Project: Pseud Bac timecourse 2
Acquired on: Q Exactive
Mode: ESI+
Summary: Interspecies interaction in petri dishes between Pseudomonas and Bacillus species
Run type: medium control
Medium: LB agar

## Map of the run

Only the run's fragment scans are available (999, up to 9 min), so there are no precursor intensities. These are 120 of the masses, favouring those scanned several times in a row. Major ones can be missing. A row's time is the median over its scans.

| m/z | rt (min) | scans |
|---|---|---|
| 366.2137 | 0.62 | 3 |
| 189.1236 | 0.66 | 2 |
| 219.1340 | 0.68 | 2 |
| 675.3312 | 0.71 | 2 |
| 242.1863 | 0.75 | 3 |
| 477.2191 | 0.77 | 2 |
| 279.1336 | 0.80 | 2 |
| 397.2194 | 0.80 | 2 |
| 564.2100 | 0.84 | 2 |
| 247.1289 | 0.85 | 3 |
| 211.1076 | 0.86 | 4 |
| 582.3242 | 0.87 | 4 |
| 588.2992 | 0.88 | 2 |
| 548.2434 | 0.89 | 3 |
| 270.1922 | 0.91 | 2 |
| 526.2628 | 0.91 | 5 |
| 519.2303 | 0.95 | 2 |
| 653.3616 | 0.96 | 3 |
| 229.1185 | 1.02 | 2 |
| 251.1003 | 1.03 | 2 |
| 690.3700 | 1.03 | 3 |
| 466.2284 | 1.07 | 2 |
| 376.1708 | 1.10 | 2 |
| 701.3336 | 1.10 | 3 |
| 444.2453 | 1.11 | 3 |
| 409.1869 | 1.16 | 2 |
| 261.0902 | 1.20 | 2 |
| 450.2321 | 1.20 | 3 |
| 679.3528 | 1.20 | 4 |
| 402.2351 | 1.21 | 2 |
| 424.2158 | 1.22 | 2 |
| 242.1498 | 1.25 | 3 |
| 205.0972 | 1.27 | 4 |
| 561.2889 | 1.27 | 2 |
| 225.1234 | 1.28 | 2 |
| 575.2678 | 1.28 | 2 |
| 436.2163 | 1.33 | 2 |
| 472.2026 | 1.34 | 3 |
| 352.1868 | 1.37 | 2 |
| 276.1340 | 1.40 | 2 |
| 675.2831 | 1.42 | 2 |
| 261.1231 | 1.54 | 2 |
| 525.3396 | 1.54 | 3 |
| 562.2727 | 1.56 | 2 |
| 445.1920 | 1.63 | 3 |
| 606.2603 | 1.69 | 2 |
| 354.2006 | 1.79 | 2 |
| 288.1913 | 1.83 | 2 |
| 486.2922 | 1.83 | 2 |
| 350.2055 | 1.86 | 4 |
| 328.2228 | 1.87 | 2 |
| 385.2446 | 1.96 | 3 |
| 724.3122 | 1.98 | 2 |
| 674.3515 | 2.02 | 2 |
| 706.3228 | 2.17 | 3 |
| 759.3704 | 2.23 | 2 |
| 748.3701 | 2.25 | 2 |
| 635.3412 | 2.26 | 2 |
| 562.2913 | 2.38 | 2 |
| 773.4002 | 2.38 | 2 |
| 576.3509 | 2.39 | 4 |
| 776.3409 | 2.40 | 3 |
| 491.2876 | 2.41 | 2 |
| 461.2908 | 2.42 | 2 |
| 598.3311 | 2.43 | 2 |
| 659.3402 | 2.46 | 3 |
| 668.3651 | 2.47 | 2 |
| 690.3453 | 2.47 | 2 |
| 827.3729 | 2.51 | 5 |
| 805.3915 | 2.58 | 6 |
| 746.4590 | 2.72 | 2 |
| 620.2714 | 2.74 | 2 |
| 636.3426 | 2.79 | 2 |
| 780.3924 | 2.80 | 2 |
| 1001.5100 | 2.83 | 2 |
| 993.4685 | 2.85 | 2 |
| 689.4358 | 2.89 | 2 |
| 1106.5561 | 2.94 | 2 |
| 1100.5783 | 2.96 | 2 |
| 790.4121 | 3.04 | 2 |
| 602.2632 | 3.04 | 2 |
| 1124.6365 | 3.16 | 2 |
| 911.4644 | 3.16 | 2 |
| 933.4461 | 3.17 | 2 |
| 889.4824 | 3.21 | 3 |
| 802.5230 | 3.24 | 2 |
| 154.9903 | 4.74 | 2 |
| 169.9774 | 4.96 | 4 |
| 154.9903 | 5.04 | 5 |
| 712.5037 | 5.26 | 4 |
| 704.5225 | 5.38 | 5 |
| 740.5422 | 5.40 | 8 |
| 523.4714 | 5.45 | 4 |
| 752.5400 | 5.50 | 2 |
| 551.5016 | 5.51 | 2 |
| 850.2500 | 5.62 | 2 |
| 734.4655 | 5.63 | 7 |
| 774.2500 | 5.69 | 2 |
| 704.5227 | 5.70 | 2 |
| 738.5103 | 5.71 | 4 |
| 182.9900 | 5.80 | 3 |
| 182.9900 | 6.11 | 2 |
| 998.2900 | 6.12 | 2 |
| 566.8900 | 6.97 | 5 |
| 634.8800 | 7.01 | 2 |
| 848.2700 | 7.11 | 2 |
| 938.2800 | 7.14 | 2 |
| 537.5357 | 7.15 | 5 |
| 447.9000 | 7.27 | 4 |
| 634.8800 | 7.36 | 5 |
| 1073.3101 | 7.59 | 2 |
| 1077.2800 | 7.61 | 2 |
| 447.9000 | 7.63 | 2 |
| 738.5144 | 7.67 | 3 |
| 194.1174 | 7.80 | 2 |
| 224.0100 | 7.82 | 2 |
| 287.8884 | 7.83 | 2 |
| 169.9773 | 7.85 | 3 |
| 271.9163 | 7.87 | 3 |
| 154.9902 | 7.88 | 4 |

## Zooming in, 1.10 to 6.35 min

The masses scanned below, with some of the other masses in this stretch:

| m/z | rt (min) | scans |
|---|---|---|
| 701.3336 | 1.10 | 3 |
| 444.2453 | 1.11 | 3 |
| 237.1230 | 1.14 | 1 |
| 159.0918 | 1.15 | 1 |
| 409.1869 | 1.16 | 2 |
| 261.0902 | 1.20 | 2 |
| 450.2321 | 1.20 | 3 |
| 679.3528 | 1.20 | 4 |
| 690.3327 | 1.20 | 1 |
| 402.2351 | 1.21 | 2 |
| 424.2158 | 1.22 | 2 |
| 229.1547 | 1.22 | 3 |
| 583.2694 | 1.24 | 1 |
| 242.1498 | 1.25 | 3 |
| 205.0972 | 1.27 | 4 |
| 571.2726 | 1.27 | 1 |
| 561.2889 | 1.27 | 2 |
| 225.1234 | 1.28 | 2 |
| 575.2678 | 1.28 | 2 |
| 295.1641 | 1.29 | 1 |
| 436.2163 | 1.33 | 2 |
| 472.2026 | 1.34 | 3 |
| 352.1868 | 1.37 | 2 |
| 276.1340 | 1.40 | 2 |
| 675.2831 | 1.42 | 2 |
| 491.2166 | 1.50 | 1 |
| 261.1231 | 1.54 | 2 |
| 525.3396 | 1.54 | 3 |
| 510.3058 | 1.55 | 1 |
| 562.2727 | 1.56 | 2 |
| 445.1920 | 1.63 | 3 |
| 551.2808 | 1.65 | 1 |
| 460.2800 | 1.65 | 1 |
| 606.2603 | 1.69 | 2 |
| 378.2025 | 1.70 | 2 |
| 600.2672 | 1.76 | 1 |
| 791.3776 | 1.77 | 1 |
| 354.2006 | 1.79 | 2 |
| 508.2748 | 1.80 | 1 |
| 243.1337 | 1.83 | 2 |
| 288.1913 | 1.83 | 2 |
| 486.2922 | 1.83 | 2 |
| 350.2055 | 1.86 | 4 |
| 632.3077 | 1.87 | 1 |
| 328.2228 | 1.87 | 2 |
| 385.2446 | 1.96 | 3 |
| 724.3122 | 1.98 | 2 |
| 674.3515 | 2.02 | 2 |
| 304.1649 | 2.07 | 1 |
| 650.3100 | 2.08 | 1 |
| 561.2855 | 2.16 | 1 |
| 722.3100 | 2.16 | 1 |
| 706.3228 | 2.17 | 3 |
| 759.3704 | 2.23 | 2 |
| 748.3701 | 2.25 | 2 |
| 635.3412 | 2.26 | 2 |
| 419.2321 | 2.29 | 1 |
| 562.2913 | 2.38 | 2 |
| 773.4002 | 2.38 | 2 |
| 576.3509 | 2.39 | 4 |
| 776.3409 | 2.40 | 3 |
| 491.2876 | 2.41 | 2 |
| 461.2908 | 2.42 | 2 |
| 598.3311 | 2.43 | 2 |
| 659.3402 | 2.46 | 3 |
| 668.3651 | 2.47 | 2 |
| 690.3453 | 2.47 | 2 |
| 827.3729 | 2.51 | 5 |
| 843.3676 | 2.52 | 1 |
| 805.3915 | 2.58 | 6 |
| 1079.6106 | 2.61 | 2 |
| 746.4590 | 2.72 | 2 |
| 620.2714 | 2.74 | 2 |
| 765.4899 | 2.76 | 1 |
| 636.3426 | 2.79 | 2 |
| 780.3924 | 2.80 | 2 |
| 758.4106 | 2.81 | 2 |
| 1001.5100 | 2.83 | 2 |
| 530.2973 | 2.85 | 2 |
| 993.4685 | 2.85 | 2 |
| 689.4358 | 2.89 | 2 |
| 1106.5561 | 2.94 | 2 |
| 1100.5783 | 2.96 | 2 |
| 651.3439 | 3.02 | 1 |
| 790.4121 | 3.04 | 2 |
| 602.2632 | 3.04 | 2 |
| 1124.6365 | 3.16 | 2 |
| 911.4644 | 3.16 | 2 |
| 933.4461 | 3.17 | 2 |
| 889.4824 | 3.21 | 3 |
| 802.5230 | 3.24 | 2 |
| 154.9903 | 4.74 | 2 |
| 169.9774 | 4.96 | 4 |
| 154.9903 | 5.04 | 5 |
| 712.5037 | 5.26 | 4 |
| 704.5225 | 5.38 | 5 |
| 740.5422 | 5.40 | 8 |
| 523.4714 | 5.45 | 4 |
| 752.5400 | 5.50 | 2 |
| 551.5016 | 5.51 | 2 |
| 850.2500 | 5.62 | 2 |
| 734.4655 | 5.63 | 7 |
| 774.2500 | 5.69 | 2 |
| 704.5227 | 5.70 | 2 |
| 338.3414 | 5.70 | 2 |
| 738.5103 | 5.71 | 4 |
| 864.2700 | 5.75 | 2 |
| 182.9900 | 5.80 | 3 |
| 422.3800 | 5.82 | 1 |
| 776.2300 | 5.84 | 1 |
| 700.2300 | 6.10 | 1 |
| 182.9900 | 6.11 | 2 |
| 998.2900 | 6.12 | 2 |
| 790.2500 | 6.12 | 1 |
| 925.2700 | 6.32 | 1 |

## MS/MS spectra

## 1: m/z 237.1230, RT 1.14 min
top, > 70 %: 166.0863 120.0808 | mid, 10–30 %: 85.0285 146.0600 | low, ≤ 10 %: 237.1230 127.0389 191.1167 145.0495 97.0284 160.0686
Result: Ion C12H17N2O3+, likely [M+H]+ of C12H16N2O3; structure open. Estimated probability 0.97.
Possible structures for C12H16N2O3 [M+H]+ (probability): Ala-phe, CC(N)C(=O)NC(Cc1ccccc1)C(=O)O, p=0.30 | not listed, p=0.70
Fragment ions: m/z 85.0285 C4H5O2+ | m/z 120.0808 C8H10N+ | m/z 127.0389 C6H7O3+ | m/z 146.0600 C9H8NO+ | m/z 166.0863 C9H12NO2+ | m/z 237.1230 C12H17N2O3+ precursor

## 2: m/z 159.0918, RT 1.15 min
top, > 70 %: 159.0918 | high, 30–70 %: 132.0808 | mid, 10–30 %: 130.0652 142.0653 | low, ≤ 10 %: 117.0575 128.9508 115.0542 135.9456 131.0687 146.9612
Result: Ion C10H11N2+, likely [M+H]+ of C10H10N2; structure open. Estimated probability 0.81.
Possible structures for C10H10N2 [M+H]+ (probability): 1,2,3,4-tetrahydropyrrolo[2,3-b]indole, c1ccc2c3c([nH]c2c1)NCC3, p=0.15 | not listed, p=0.85
Fragment ions: m/z 115.0542 C9H7+ | m/z 130.0652 C9H8N+ | m/z 132.0808 C9H10N+ | m/z 142.0653 C10H8N+ | m/z 159.0918 C10H11N2+ precursor

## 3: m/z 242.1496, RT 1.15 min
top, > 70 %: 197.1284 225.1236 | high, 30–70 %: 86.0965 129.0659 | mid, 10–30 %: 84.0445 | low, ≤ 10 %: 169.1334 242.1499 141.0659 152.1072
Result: [M+H]+ of C11H19N3O3; a weak lead is CC(C)CC1NC(=O)C(CCC(N)=O)NC1=O or something close to it. Estimated probability 0.64.
Fragment ions: m/z 84.0445 C4H6NO+ | m/z 86.0965 C5H12N+ | m/z 129.0659 C5H9N2O2+ | m/z 169.1334 C9H17N2O+ | m/z 197.1284 C10H17N2O2+ | m/z 225.1236 C11H17N2O3+ | m/z 242.1499 C11H20N3O3+ precursor

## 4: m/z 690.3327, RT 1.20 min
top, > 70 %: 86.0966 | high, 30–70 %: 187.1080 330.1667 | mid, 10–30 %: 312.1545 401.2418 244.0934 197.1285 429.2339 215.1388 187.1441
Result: Ion C28H48N7O13+, likely [M+H]+ of C28H47N7O13; structure open. Estimated probability 0.97.
Fragment ions: m/z 86.0966 C5H12N+ | m/z 187.1080 C8H15N2O3+ | m/z 187.1441 C9H19N2O2+ | m/z 197.1285 C10H17N2O2+ | m/z 215.1388 C10H19N2O3+ | m/z 312.1545 C14H22N3O5+

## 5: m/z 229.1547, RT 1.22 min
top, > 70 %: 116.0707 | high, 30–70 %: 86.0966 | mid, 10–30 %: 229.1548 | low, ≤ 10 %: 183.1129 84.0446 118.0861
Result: [M+H]+ of C11H20N2O3; a weak lead is H-Ile-Pro-OH, CCC(C)C(N)C(=O)N1CCCC1C(=O)O or something close to it. Estimated probability 0.51. Class: Carboxylic acids and derivatives.
Possible structures for C11H20N2O3 [M+H]+ (probability): H-Ile-Pro-OH, CCC(C)C(N)C(=O)N1CCCC1C(=O)O, p=0.18 | Leucylproline, CC(C)CC(N)C(=O)N1CCCC1C(=O)O, p=0.14 | not listed, p=0.68
Fragment ions: m/z 86.0966 C5H12N+ | m/z 116.0707 C5H10NO2+ | m/z 183.1129 C9H15N2O2+ | m/z 229.1548 C11H21N2O3+ precursor

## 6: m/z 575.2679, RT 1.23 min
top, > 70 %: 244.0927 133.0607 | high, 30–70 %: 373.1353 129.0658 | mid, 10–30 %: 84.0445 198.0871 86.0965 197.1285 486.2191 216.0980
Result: Ion C23H39N6O11+, likely [M+H]+ of C23H38N6O11; structure open. Estimated probability 0.98.
Fragment ions: m/z 84.0445 C4H6NO+ | m/z 86.0965 C5H12N+ | m/z 129.0658 C5H9N2O2+ | m/z 133.0607 C4H9N2O3+ | m/z 197.1285 C10H17N2O2+ | m/z 198.0871 C8H12N3O3+ | m/z 216.0980 C8H14N3O4+ | m/z 244.0927 C9H14N3O5+ | m/z 373.1353 C14H21N4O8+ | m/z 486.2191 C20H32N5O9+

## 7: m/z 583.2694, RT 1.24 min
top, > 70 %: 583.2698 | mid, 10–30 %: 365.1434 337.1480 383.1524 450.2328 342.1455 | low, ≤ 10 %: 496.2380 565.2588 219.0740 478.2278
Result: Ion C23H40N6NaO10+, likely [M+Na]+ of C23H40N6O10; structure open. Estimated probability 0.99. Class: Carboxylic acids and derivatives.
Possible structures for C23H40N6O10 [M+Na]+ (probability): CCC(C)C(NC(=O)C(CCC(=O)O)NC(=O)C(CC(N)=O)NC(=O)C(N)C(C)C)C(=O)NC(CO)C(=O)O (in silico), p=0.09 | CC(C)CC(NC(=O)C(CCC(=O)O)NC(=O)C(CC(N)=O)NC(=O)C(N)C(C)C)C(=O)NC(CO)C(=O)O (in silico), p=0.07 | not listed, p=0.84
Fragment ions: m/z 219.0740 C9H12N2NaO3+ | m/z 565.2588 C23H38N6NaO9+ | m/z 583.2698 C23H40N6NaO10+ precursor

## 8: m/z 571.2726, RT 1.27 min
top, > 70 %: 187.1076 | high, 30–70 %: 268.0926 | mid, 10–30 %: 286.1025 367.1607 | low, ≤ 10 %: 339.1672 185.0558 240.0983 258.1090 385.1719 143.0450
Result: Ion C24H39N6O10+, likely [M+H]+ of C24H38N6O10; structure open. Estimated probability 0.83.
Fragment ions: m/z 185.0558 C7H9N2O4+ | m/z 187.1076 C8H15N2O3+ | m/z 240.0983 C10H14N3O4+ | m/z 258.1090 C10H16N3O5+ | m/z 268.0926 C11H14N3O5+ | m/z 286.1025 C11H16N3O6+ | m/z 339.1672 C15H23N4O5+

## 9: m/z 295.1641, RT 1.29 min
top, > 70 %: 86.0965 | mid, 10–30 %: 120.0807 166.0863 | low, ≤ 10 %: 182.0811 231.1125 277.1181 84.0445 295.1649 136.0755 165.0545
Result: [M+H]+ of C15H22N2O4; a weak lead is H-Leu-Tyr-OH, CC(C)CC(N)C(=O)NC(Cc1ccc(O)cc1)C(=O)O or something close to it. Estimated probability 0.56.
Fragment ions: m/z 84.0445 C4H6NO+ | m/z 86.0965 C5H12N+ | m/z 120.0807 C8H10N+ | m/z 136.0755 C8H10NO+ | m/z 166.0863 C9H12NO2+ | m/z 182.0811 C9H12NO3+ | m/z 231.1125 C13H15N2O2+ | m/z 295.1649 C15H23N2O4+ precursor

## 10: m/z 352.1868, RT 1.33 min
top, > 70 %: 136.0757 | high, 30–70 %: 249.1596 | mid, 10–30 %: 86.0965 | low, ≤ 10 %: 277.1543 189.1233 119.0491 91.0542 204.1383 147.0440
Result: [M+H]+ of C17H25N3O5; a weak lead is Tyr-Leu-Gly, CC(C)CC(NC(=O)C(N)Cc1ccc(O)cc1)C(=O)NCC(=O)O or something close to it. Estimated probability 0.53.
Possible structures for C17H25N3O5 [M+H]+ (probability): Tyr-Leu-Gly, CC(C)CC(NC(=O)C(N)Cc1ccc(O)cc1)C(=O)NCC(=O)O, p=0.40 | Tyr-Ile-Gly, CCC(C)C(NC(=O)C(N)Cc1ccc(O)cc1)C(=O)NCC(=O)O, p=0.11 | not listed, p=0.49
Fragment ions: m/z 86.0965 C5H12N+ | m/z 136.0757 C8H10NO+ | m/z 189.1233 C8H17N2O3+ | m/z 249.1596 C14H21N2O2+ | m/z 277.1543 C15H21N2O3+

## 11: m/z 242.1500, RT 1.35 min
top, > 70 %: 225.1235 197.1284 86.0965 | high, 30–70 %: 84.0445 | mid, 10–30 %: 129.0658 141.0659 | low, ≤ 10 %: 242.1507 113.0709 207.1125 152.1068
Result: [M+H]+ of C11H19N3O3; a weak lead is CC(C)CC1NC(=O)C(CCC(N)=O)NC1=O or something close to it. Estimated probability 0.64.
Fragment ions: m/z 84.0445 C4H6NO+ | m/z 86.0965 C5H12N+ | m/z 129.0658 C5H9N2O2+ | m/z 141.0659 C6H9N2O2+ | m/z 197.1284 C10H17N2O2+ | m/z 225.1235 C11H17N2O3+ | m/z 242.1507 C11H20N3O3+ precursor

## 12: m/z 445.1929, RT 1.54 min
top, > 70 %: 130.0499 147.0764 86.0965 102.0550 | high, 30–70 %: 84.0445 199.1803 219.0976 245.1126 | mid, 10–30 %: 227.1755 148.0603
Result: Reads as magnesium adduct ion (MgC16H36NO9Cl+). Estimated probability 0.55.

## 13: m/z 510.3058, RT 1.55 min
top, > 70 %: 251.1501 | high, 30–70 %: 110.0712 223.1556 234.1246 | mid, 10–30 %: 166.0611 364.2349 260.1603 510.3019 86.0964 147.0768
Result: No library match. No confident formula. Low-mass fragments fit 147.0768 C5H11N2O3+, 110.0712 C5H8N3+, 86.0964 C5H12N+. Commonly read as 110.0712 (histidine immonium), 86.0964 (leucine or isoleucine immonium), though other structures fit.

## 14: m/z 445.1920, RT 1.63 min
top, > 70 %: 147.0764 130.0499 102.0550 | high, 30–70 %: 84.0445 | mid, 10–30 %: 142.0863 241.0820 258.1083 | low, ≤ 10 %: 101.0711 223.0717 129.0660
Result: Reads as magnesium adduct ion (MgC16H36NO9Cl+). Estimated probability 0.55.

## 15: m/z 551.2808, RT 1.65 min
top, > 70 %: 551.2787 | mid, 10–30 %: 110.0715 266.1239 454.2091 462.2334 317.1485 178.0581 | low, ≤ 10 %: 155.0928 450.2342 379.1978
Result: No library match. No confident formula. Low-mass fragments fit 155.0928 C6H11N4O+, 110.0715 C5H8N3+. Commonly read as 110.0715 (histidine immonium), though other structures fit.

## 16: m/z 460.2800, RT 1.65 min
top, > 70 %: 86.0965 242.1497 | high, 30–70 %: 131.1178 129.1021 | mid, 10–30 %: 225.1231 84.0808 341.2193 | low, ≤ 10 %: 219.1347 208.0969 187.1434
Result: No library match. Formula candidates: C25H38N3O5+ 0.45. Low-mass fragments fit 131.1178 C6H15N2O+, 129.1021 C6H13N2O+, 86.0965 C5H12N+, 84.0808 C5H10N+. Commonly read as 86.0965 (leucine or isoleucine immonium), 84.0808 (lysine or pipecolate immonium), though other structures fit.

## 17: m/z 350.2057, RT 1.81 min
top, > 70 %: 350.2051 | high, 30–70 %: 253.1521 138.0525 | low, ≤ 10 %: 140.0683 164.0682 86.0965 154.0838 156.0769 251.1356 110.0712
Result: Ion C16H29N3NaO4+, likely [M+Na]+ of C16H29N3O4; structure open. Estimated probability 0.99.
Possible structures for C16H29N3O4 [M+Na]+ (probability): Val-Leu-Pro, CC(C)CC(NC(=O)C(N)C(C)C)C(=O)N1CCCC1C(=O)O, p=0.22 | Val-Ile-Pro, CCC(C)C(NC(=O)C(N)C(C)C)C(=O)N1CCCC1C(=O)O, p=0.14 | not listed, p=0.64
Fragment ions: m/z 86.0965 C5H12N+ | m/z 138.0525 C5H9NNaO2+ | m/z 140.0683 C5H11NNaO2+ | m/z 154.0838 C6H13NNaO2+ | m/z 156.0769 C6H10N3O2+ | m/z 164.0682 C7H11NNaO2+ | m/z 253.1521 C11H22N2NaO3+ | m/z 350.2051 C16H29N3NaO4+ precursor

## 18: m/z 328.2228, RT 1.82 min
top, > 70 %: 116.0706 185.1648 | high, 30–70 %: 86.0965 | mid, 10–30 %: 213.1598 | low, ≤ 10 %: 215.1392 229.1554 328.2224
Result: Appears at about the same time as scan 17, and the two masses fit one molecule, C16H29N3O4, as [M+Na]+ there and [M+H]+ here. That would make the ion C16H30N3O4+.
Possible structures for C16H29N3O4 [M+H]+ (probability): Ile-Val-Pro, CCC(C)C(N)C(=O)NC(C(=O)N1CCCC1C(=O)O)C(C)C, p=0.10 | Val-Ile-Pro, CCC(C)C(NC(=O)C(N)C(C)C)C(=O)N1CCCC1C(=O)O, p=0.08 | Leu-Val-Pro, CC(C)CC(N)C(=O)NC(C(=O)N1CCCC1C(=O)O)C(C)C, p=0.06 | Val-Leu-Pro, CC(C)CC(NC(=O)C(N)C(C)C)C(=O)N1CCCC1C(=O)O, p=0.04 | not listed, p=0.72
Fragment ions: m/z 86.0965 C5H12N+ | m/z 116.0706 C5H10NO2+ | m/z 185.1648 C10H21N2O+ | m/z 213.1598 C11H21N2O2+ | m/z 215.1392 C10H19N2O3+ | m/z 328.2224 C16H30N3O4+ precursor

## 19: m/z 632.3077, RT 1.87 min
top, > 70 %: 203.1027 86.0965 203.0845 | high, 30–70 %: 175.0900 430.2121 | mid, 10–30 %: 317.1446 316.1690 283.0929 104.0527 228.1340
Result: Ion C26H46N7O9S+, likely [M+H]+ of C26H45N7O9S; structure open. A better scan would help confirm this. Estimated probability 0.85.
Fragment ions: m/z 86.0965 C5H12N+ | m/z 104.0527 C4H10NS+ | m/z 175.0900 C7H15N2OS+ | m/z 203.0845 C8H15N2O2S+ | m/z 203.1027 C8H15N2O4+ | m/z 228.1340 C10H18N3O3+

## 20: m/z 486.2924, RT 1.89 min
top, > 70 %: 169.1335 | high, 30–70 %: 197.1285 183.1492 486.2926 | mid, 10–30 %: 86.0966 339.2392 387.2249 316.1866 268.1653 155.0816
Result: Ion C22H40N5O7+, likely [M+H]+ of C22H39N5O7; structure open. Estimated probability 0.71.
Fragment ions: m/z 86.0966 C5H12N+ | m/z 155.0816 C7H11N2O2+ | m/z 169.1335 C9H17N2O+ | m/z 183.1492 C10H19N2O+ | m/z 197.1285 C10H17N2O2+ | m/z 268.1653 C13H22N3O3+ | m/z 316.1866 C14H26N3O5+ | m/z 387.2249 C17H31N4O6+ | m/z 486.2926 C22H40N5O7+ precursor

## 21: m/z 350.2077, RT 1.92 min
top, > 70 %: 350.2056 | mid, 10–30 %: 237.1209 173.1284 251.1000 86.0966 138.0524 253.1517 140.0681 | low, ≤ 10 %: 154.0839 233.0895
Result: Ion formula C18H28N3O4+; adduct and structure open. May be an in-source fragment.

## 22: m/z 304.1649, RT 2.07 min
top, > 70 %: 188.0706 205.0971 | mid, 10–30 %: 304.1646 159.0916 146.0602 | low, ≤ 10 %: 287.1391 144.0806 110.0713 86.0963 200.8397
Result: [M+H]+ of C16H21N3O3; a weak lead is Val-trp, CC(C)C(N)C(=O)NC(Cc1c[nH]c2ccccc12)C(=O)O or something close to it. Estimated probability 0.62.
Fragment ions: m/z 144.0806 C10H10N+ | m/z 146.0602 C9H8NO+ | m/z 159.0916 C10H11N2+ | m/z 188.0706 C11H10NO2+ | m/z 205.0971 C11H13N2O2+ | m/z 287.1391 C16H19N2O3+ | m/z 304.1646 C16H22N3O3+ precursor

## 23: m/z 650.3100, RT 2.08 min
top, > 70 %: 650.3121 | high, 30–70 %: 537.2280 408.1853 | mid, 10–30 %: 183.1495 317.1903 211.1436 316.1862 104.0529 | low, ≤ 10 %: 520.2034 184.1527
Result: Ion C27H45N7NaO10+, likely [M+Na]+ of C27H45N7O10; structure open. Estimated probability 0.89.
Fragment ions: m/z 183.1495 C10H19N2O+ | m/z 184.1527 C6H19N5Na+ | m/z 211.1436 C11H19N2O2+ | m/z 650.3121 C27H45N7NaO10+ precursor

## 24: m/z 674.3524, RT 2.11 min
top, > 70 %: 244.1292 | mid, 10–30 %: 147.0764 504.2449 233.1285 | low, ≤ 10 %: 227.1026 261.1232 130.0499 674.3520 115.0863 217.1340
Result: [M+H]+ of C32H47N7O9; a weak lead is CC(N)C(=O)NC(C(=O)N1CCCC1C(=O)NC(Cc1ccc(O)cc1)C(=O)N1CCCC1C(=O)NC(CCC(N)=O)C(=O)O)C(C)C or something close to it. Estimated probability 0.51.
Fragment ions: m/z 130.0499 C5H8NO3+ | m/z 147.0764 C5H11N2O3+ | m/z 227.1026 C10H15N2O4+ | m/z 233.1285 C13H17N2O2+ | m/z 244.1292 C10H18N3O4+ | m/z 261.1232 C14H17N2O3+ | m/z 504.2449 C24H34N5O7+ | m/z 674.3520 C32H48N7O9+ precursor

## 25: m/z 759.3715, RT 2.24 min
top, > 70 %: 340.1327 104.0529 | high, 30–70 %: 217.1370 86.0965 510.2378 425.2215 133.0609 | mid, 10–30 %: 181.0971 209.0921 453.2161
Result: Best ion formula, uncertain: C32H55N8O11S+. Estimated probability 0.64.
Possible structures for C32H54N8O11S [M+H]+ (probability): CSCCC(NC(=O)C1CCCN1C(=O)C(N)CCC(=O)O)C(=O)NC(CC(C)C)C(=O)NCC(=O)NC(C(=O)NC(CC(N)=O)C(=O)O)C(C)C (in silico), p=0.16 | not listed, p=0.84
Fragment ions: m/z 86.0965 C5H12N+ | m/z 104.0529 C4H10NS+ | m/z 133.0609 C4H9N2O3+ | m/z 217.1370 C10H21N2OS+

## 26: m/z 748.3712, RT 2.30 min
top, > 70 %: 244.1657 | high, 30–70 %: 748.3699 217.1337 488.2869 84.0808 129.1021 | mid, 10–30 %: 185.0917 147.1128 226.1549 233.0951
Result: Likely CSCCC(NC(=O)C(N)CCC(=O)O)C(=O)N1CCCC1C(=O)NC(Cc1ccccc1)C(=O)N1CCCC1C(=O)NC(CCCCN)C(=O)O or a close isomer (C35H53N7O9S, [M+H]+). Estimated probability 0.78. Class: Polypeptides.
Fragment ions: m/z 84.0808 C5H10N+ | m/z 129.1021 C6H13N2O+ | m/z 147.1128 C6H15N2O2+ | m/z 185.0917 C8H13N2O3+ | m/z 217.1337 C13H17N2O+ | m/z 226.1549 C11H20N3O2+ | m/z 244.1657 C11H22N3O3+ | m/z 748.3699 C35H54N7O9S+ precursor

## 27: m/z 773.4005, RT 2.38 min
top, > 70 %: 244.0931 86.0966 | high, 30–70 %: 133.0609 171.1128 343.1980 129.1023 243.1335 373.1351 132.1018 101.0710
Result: Ion C33H57N8O13+, likely [M+H]+ of C33H56N8O13; structure open. A better scan would help confirm this. Estimated probability 0.87.
Fragment ions: m/z 86.0966 C5H12N+ | m/z 101.0710 C4H9N2O+ | m/z 129.1023 C6H13N2O+ | m/z 132.1018 C6H14NO2+ | m/z 133.0609 C4H9N2O3+ | m/z 171.1128 C8H15N2O2+ | m/z 243.1335 C11H19N2O4+

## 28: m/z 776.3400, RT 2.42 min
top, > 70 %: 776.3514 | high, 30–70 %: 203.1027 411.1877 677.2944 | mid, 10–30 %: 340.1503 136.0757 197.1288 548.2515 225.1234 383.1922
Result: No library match. No confident formula. Low-mass fragments fit 136.0757 C8H10NO+. Commonly read as 136.0757 (tyrosine immonium), though other structures fit.

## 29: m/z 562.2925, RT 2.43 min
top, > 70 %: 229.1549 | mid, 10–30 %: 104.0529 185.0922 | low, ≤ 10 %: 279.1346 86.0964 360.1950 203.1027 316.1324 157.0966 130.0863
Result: Ion C24H44N5O8S+, likely [M+H]+ of C24H43N5O8S; structure open. A better scan would help confirm this. Estimated probability 0.73.
Fragment ions: m/z 86.0964 C5H12N+ | m/z 104.0529 C4H10NS+ | m/z 157.0966 C7H13N2O2+ | m/z 185.0922 C8H13N2O3+ | m/z 203.1027 C8H15N2O4+ | m/z 229.1549 C11H21N2O3+ | m/z 279.1346 C14H19N2O4+ | m/z 316.1324 C13H22N3O4S+ | m/z 360.1950 C16H30N3O4S+

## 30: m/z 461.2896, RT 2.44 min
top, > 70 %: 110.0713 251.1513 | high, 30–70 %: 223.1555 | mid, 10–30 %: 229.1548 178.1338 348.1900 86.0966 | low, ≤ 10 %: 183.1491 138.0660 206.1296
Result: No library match. No confident formula. Low-mass fragments fit 138.0660 C6H8N3O+, 110.0713 C5H8N3+, 86.0966 C5H12N+. Commonly read as 110.0713 (histidine immonium), though other structures fit.

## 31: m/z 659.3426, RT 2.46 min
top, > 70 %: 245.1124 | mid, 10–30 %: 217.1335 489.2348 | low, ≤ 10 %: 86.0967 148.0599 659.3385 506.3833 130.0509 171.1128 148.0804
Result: [M+H]+ of C32H46N6O9; a weak lead is CC(NC(=O)C(N)C(C)C)C(=O)N1CCCC1C(=O)NC(Cc1ccccc1)C(=O)N1CCCC1C(=O)NC(CCC(=O)O)C(=O)O or something close to it. Estimated probability 0.51.
Possible structures for C32H46N6O9 [M+H]+ (probability): CC(NC(=O)C(N)C(C)C)C(=O)N1CCCC1C(=O)NC(Cc1ccccc1)C(=O)N1CCCC1C(=O)NC(CCC(=O)O)C(=O)O, p=0.35 | CC(N)C(=O)NC(C(=O)N1CCCC1C(=O)NC(Cc1ccccc1)C(=O)N1CCCC1C(=O)NC(CCC(=O)O)C(=O)O)C(C)C (in silico), p=0.06 | not listed, p=0.59
Fragment ions: m/z 86.0967 C5H12N+ | m/z 217.1335 C13H17N2O+ | m/z 245.1124 C10H17N2O5+ | m/z 489.2348 C24H33N4O7+ | m/z 659.3385 C32H47N6O9+ precursor

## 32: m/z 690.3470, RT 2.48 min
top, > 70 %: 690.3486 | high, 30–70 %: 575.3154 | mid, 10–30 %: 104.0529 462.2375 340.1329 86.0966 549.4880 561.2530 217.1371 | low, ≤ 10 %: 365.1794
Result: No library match. No confident formula. Low-mass fragments fit 86.0966 C5H12N+. Commonly read as 86.0966 (leucine or isoleucine immonium), though other structures fit.

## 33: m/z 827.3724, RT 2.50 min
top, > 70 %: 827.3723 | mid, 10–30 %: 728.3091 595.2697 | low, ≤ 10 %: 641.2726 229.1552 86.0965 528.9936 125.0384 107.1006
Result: Ion C37H56N8NaO10S+, likely [M+Na]+ of C37H56N8O10S; structure open. Another ion of the same compound would help confirm this. Estimated probability 0.85.
Fragment ions: m/z 86.0965 C5H12N+ | m/z 229.1552 C11H21N2O3+ | m/z 728.3091 C34H46N7O9S+ | m/z 827.3723 C37H56N8NaO10S+ precursor

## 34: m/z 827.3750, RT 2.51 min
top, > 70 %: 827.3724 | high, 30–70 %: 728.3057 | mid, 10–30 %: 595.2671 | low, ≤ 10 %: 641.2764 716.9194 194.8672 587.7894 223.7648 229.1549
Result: Ion C37H56N8NaO10S+, likely [M+Na]+ of C37H56N8O10S; structure open. Another ion of the same compound would help confirm this. Estimated probability 0.84.
Fragment ions: m/z 229.1549 C11H21N2O3+ | m/z 827.3724 C37H56N8NaO10S+ precursor

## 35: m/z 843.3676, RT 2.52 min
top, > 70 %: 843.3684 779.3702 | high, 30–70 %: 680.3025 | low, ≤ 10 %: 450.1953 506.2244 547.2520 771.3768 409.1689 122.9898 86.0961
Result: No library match. No confident formula. Low-mass fragments fit 86.0961 C5H12N+.

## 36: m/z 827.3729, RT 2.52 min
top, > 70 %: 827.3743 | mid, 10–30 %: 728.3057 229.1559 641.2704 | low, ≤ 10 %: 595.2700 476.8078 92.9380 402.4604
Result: Ion C37H56N8NaO10S+, likely [M+Na]+ of C37H56N8O10S; structure open. Another ion of the same compound would help confirm this. Estimated probability 0.87.
Fragment ions: m/z 229.1559 C14H22NaO+ | m/z 827.3743 C37H56N8NaO10S+ precursor

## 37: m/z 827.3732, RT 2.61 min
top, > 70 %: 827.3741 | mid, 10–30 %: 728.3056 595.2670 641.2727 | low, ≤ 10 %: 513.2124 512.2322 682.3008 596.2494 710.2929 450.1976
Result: Ion C37H56N8NaO10S+, likely [M+Na]+ of C37H56N8O10S; structure open. Another ion of the same compound would help confirm this. Estimated probability 0.87.
Fragment ions: m/z 710.2929 C32H45N7NaO8S+ | m/z 827.3741 C37H56N8NaO10S+ precursor

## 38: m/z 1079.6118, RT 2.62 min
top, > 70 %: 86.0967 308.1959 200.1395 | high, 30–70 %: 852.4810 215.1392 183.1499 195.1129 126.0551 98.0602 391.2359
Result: [M+H]+ of C49H82N12O15; a weak lead is CCC(C)C(NC(=O)C(N)CC(N)=O)C(=O)N1CCCC1C(=O)N1CCCC1C(=O)NC(CC(C)C)C(=O)NC(C(=O)NC(CCC(N)=O)C(=O)NC(C(=O)N1CCCC1C(=O)NC(C(=O)O)C(C)C)C(C)O)C(C)O or something close to it. Estimated probability 0.51.
Possible structures for C49H82N12O15 [M+H]+ (probability): CCC(C)C(NC(=O)C(N)CC(N)=O)C(=O)N1CCCC1C(=O)N1CCCC1C(=O)NC(CC(C)C)C(=O)NC(C(=O)NC(CCC(N)=O)C(=O)NC(C(=O)N1CCCC1C(=O)NC(C(=O)O)C(C)C)C(C)O)C(C)O, p=0.29 | not listed, p=0.71
Fragment ions: m/z 86.0967 C5H12N+ | m/z 98.0602 C5H8NO+ | m/z 126.0551 C6H8NO2+ | m/z 183.1499 C10H19N2O+ | m/z 195.1129 C10H15N2O2+ | m/z 200.1395 C9H18N3O2+ | m/z 215.1392 C10H19N2O3+ | m/z 308.1959 C16H26N3O3+

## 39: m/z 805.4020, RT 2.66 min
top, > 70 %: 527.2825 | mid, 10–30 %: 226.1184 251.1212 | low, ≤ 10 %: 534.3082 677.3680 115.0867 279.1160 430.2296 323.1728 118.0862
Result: Comes out with scan 33, and the two masses fit one molecule, C37H56N8O10S, as [M+Na]+ there and [M+H]+ here. Without that clue: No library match. No confident formula. Low-mass fragments fit 118.0862 C5H12NO2+, 115.0867 C5H11N2O+.

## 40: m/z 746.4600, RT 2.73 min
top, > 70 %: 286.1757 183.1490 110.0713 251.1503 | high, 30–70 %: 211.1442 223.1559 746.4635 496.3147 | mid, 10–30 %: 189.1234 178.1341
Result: Best ion formula, uncertain: C36H60N9O8+. Estimated probability 0.58.
Fragment ions: m/z 110.0713 C5H8N3+ | m/z 178.1341 C10H16N3+ | m/z 183.1490 C10H19N2O+ | m/z 189.1234 C8H17N2O3+ | m/z 211.1442 C11H19N2O2+ | m/z 223.1559 C11H19N4O+ | m/z 251.1503 C12H19N4O2+ | m/z 286.1757 C13H24N3O4+ | m/z 746.4635 C36H60N9O8+ precursor

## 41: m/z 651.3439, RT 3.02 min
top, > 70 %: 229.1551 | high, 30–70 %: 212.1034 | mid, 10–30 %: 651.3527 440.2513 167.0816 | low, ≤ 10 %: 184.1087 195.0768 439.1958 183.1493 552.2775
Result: Best ion formula, uncertain: C32H48N6NaO7+. Another ion of the same compound would help confirm this. Estimated probability 0.61.
Fragment ions: m/z 167.0816 C8H11N2O2+ | m/z 183.1493 C10H19N2O+ | m/z 195.0768 C9H11N2O3+ | m/z 212.1034 C9H14N3O3+ | m/z 229.1551 C11H21N2O3+ | m/z 651.3527 C32H48N6NaO7+ precursor

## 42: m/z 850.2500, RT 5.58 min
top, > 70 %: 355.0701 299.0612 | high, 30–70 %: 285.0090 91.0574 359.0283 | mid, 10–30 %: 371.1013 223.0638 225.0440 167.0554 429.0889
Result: Reads as siloxane background ion. Estimated probability 0.95.

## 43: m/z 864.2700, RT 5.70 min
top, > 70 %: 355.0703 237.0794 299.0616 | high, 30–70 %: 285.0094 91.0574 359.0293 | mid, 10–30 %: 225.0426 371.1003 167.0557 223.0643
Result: Reads as siloxane background ion. Estimated probability 0.95.

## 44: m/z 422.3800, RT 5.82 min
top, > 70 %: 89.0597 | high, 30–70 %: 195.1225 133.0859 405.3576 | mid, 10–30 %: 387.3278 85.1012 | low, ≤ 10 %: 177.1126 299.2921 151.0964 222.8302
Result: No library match. No confident formula. Low-mass fragments fit 133.0859 C6H13O3+, 89.0597 C4H9O2+, 85.1012 C6H13+. Commonly read as 133.0859 (polyethylene glycol unit), 89.0597 (polyethylene glycol unit), though other structures fit.

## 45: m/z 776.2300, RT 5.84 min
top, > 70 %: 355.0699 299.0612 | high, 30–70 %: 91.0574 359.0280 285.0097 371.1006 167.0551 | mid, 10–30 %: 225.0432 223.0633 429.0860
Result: Reads as siloxane background ion. Estimated probability 0.95.

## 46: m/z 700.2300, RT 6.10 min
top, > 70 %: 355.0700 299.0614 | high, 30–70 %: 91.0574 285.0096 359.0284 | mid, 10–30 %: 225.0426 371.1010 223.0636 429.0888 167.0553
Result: Reads as siloxane background ion. Estimated probability 0.95.

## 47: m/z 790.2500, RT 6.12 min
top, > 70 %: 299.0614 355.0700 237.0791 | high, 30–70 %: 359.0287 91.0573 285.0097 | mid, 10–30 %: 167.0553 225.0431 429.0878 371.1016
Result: Reads as siloxane background ion. Estimated probability 0.95.

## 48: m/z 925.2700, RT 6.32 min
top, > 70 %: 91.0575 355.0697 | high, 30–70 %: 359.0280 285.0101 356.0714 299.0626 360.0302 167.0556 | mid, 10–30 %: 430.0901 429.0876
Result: Reads as siloxane background ion. Estimated probability 0.95.

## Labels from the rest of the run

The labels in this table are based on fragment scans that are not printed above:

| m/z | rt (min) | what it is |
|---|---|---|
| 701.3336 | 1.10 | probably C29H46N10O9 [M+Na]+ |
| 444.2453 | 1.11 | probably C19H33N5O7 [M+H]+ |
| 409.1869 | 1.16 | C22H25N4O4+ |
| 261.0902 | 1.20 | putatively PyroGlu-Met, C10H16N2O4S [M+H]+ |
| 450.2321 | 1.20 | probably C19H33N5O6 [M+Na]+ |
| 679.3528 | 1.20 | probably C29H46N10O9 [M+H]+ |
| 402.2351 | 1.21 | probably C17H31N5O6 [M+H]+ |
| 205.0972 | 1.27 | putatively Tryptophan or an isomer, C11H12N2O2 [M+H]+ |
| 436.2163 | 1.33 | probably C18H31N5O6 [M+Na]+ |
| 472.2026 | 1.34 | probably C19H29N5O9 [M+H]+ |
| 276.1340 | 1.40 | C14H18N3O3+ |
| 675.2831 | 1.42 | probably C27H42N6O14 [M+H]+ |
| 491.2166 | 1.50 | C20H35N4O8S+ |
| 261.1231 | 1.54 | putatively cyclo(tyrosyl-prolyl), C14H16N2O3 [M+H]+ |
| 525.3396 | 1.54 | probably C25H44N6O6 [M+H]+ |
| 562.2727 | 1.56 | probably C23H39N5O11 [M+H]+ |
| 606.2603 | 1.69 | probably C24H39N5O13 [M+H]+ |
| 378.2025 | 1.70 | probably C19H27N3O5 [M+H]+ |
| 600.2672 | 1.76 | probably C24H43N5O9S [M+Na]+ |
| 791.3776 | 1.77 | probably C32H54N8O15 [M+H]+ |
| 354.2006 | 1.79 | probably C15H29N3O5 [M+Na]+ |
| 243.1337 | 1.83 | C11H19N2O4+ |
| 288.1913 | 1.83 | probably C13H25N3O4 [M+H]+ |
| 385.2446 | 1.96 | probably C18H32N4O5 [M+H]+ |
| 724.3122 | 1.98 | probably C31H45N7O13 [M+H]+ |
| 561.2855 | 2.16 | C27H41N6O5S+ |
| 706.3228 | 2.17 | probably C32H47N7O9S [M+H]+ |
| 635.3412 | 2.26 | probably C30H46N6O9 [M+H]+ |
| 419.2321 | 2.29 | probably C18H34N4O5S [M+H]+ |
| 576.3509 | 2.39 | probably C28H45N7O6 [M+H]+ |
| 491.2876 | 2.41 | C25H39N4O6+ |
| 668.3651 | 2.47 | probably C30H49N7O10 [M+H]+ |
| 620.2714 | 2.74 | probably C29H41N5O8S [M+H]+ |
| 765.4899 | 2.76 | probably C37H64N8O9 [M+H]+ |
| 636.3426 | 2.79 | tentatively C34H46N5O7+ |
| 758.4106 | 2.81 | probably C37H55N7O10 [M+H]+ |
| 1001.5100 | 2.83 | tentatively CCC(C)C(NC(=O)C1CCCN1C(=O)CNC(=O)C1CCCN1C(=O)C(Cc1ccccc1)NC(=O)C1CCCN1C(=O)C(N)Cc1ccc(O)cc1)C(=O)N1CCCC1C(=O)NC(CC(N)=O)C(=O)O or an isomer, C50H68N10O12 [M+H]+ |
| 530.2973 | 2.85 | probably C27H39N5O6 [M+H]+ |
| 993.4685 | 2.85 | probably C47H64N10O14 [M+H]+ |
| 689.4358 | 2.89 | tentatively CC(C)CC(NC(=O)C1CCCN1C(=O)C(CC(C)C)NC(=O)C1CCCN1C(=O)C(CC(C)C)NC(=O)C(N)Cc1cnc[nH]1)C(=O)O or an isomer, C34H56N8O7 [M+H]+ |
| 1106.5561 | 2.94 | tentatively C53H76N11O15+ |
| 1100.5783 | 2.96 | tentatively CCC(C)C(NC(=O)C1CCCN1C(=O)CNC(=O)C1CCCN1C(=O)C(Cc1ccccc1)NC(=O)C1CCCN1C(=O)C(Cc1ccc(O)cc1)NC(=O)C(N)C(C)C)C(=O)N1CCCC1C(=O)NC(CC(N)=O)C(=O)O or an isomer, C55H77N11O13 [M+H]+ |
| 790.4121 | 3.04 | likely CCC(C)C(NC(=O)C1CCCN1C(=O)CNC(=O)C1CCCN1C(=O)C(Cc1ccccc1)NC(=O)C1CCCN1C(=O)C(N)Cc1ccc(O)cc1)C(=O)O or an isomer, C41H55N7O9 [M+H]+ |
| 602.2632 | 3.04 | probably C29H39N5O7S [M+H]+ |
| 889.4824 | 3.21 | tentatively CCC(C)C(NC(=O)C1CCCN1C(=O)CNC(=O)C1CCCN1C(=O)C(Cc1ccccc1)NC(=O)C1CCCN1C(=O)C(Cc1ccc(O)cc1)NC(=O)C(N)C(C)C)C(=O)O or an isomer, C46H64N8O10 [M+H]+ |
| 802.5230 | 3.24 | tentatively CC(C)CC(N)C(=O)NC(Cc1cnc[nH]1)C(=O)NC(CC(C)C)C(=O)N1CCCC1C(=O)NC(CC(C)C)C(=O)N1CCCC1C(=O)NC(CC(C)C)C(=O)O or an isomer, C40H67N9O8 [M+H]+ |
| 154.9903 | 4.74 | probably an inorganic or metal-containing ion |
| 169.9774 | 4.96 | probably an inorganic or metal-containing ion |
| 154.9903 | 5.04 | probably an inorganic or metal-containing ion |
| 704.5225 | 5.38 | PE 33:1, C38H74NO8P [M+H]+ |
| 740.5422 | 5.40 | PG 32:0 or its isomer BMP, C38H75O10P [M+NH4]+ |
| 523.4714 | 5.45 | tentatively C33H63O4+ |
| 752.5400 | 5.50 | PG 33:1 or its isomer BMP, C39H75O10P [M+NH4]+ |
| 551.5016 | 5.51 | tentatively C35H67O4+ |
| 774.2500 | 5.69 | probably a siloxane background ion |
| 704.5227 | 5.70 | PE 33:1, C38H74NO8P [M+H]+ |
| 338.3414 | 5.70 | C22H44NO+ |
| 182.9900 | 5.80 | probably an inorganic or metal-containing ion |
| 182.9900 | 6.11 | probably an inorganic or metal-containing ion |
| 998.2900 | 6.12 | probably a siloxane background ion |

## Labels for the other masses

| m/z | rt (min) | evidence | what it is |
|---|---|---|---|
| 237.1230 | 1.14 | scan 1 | probably C12H16N2O3 [M+H]+ |
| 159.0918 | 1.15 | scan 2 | probably C10H10N2 [M+H]+ |
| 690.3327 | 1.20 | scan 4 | probably C28H47N7O13 [M+H]+ |
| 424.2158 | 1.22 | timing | probably [M+Na]+ of the molecule that gives 402.2351 (C17H31N5O6) |
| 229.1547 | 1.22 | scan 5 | tentatively H-Ile-Pro-OH or an isomer, C11H20N2O3 [M+H]+ |
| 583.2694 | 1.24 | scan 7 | probably C23H40N6O10 [M+Na]+ |
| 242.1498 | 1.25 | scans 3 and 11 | tentatively CC(C)CC1NC(=O)C(CCC(N)=O)NC1=O or an isomer, C11H19N3O3 [M+H]+ |
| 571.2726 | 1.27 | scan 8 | probably C24H38N6O10 [M+H]+ |
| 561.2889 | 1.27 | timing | probably [M+H]+ of the molecule that gives 583.2694 (C23H40N6O10) |
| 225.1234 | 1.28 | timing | probably [M+H-NH3]+ of the molecule that gives 242.1498 (tentatively CC(C)CC1NC(=O)C(CCC(N)=O)NC1=O or an isomer) |
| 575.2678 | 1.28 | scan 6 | probably C23H38N6O11 [M+H]+ |
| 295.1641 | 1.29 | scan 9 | tentatively H-Leu-Tyr-OH or an isomer, C15H22N2O4 [M+H]+ |
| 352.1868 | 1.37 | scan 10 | tentatively Tyr-Leu-Gly or an isomer, C17H25N3O5 [M+H]+ |
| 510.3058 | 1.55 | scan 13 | unassigned |
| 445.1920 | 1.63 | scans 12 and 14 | probably a magnesium adduct ion |
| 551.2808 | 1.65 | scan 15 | unassigned |
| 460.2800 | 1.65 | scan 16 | unassigned |
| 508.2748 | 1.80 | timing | probably [M+Na]+ of the molecule that gives 486.2922 (C22H39N5O7) |
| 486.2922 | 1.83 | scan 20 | probably C22H39N5O7 [M+H]+ |
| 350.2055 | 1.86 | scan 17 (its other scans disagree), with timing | probably [M+Na]+ of the molecule that gives 328.2228 (C16H29N3O4) |
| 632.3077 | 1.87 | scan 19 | probably C26H45N7O9S [M+H]+ |
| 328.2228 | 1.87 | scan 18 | probably C16H29N3O4 [M+H]+ |
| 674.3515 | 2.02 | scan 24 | tentatively CC(N)C(=O)NC(C(=O)N1CCCC1C(=O)NC(Cc1ccc(O)cc1)C(=O)N1CCCC1C(=O)NC(CCC(N)=O)C(=O)O)C(C)C or an isomer, C32H47N7O9 [M+H]+ |
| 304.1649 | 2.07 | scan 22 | tentatively Val-trp or an isomer, C16H21N3O3 [M+H]+ |
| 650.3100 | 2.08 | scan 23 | probably C27H45N7O10 [M+Na]+ |
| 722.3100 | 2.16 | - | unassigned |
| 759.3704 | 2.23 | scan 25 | tentatively C32H55N8O11S+ |
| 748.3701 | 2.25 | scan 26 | likely CSCCC(NC(=O)C(N)CCC(=O)O)C(=O)N1CCCC1C(=O)NC(Cc1ccccc1)C(=O)N1CCCC1C(=O)NC(CCCCN)C(=O)O or an isomer, C35H53N7O9S [M+H]+ |
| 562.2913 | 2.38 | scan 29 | probably C24H43N5O8S [M+H]+ |
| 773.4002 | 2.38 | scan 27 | probably C33H56N8O13 [M+H]+ |
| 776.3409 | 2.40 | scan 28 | unassigned |
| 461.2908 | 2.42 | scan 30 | unassigned |
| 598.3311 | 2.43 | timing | probably [M+Na]+ of the molecule that gives 576.3509 (C28H45N7O6) |
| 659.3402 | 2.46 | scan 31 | tentatively CC(NC(=O)C(N)C(C)C)C(=O)N1CCCC1C(=O)NC(Cc1ccccc1)C(=O)N1CCCC1C(=O)NC(CCC(=O)O)C(=O)O or an isomer, C32H46N6O9 [M+H]+ |
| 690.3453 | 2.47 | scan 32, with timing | probably [M+Na]+ of the molecule that gives 668.3651 (C30H49N7O10) |
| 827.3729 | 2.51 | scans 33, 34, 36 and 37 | probably C37H56N8O10S [M+Na]+ |
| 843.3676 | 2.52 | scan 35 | unassigned |
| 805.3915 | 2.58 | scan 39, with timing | probably [M+H]+ of the molecule that gives 827.3729 (C37H56N8O10S) |
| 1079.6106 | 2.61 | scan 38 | tentatively CCC(C)C(NC(=O)C(N)CC(N)=O)C(=O)N1CCCC1C(=O)N1CCCC1C(=O)NC(CC(C)C)C(=O)NC(C(=O)NC(CCC(N)=O)C(=O)NC(C(=O)N1CCCC1C(=O)NC(C(=O)O)C(C)C)C(C)O)C(C)O or an isomer, C49H82N12O15 [M+H]+ |
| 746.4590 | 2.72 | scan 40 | tentatively C36H60N9O8+ |
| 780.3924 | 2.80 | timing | probably [M+Na]+ of the molecule that gives 758.4106 (C37H55N7O10) |
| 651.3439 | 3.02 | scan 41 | tentatively C32H48N6NaO7+ |
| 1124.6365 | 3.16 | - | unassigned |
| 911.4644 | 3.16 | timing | probably [M+Na]+ of the molecule that gives 889.4824 (C46H64N8O10) |
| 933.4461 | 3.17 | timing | probably [M+2Na-H]+ of the molecule that gives 889.4824 (C46H64N8O10) |
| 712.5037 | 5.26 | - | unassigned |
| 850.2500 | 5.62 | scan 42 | probably a siloxane background ion |
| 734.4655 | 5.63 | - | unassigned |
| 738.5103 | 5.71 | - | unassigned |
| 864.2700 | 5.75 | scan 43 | probably a siloxane background ion |
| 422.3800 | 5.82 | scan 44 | unassigned |
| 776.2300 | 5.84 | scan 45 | probably a siloxane background ion |
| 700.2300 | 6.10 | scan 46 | probably a siloxane background ion |
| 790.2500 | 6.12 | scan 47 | probably a siloxane background ion |
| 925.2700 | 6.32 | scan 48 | probably a siloxane background ion |

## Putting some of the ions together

- At 1.21 min, 2 masses probably come from one molecule, C17H31N5O6: 402.2351 [M+H]+ and 424.2158 [M+Na]+.
- At 1.24 min, 2 masses probably come from one molecule, C23H40N6O10: 583.2694 [M+Na]+ and 561.2889 [M+H]+.
- At 1.25 min, 2 masses probably come from one molecule, tentatively CC(C)CC1NC(=O)C(CCC(N)=O)NC1=O or an isomer (C11H19N3O3): 242.1498 [M+H]+ and 225.1234 [M+H-NH3]+.
- At 1.83 min, 2 masses probably come from one molecule, C22H39N5O7: 486.2922 [M+H]+ and 508.2748 [M+Na]+.
- At 1.87 min, 2 masses probably come from one molecule, C16H29N3O4: 328.2228 [M+H]+ and 350.2055 [M+Na]+.
- At 2.39 min, 2 masses probably come from one molecule, C28H45N7O6: 576.3509 [M+H]+ and 598.3311 [M+Na]+.
- At 2.47 min, 2 masses probably come from one molecule, C30H49N7O10: 668.3651 [M+H]+ and 690.3453 [M+Na]+.
- At 2.51 min, 2 masses probably come from one molecule, C37H56N8O10S: 827.3729 [M+Na]+ and 805.3915 [M+H]+.
- At 2.81 min, 2 masses probably come from one molecule, C37H55N7O10: 758.4106 [M+H]+ and 780.3924 [M+Na]+.
- At 3.21 min, 3 masses probably come from one molecule, tentatively CCC(C)C(NC(=O)C1CCCN1C(=O)CNC(=O)C1CCCN1C(=O)C(Cc1ccccc1)NC(=O)C1CCCN1C(=O)C(Cc1ccc(O)cc1)NC(=O)C(N)C(C)C)C(=O)O or an isomer (C46H64N8O10): 889.4824 [M+H]+, 911.4644 [M+Na]+ and 933.4461 [M+2Na-H]+.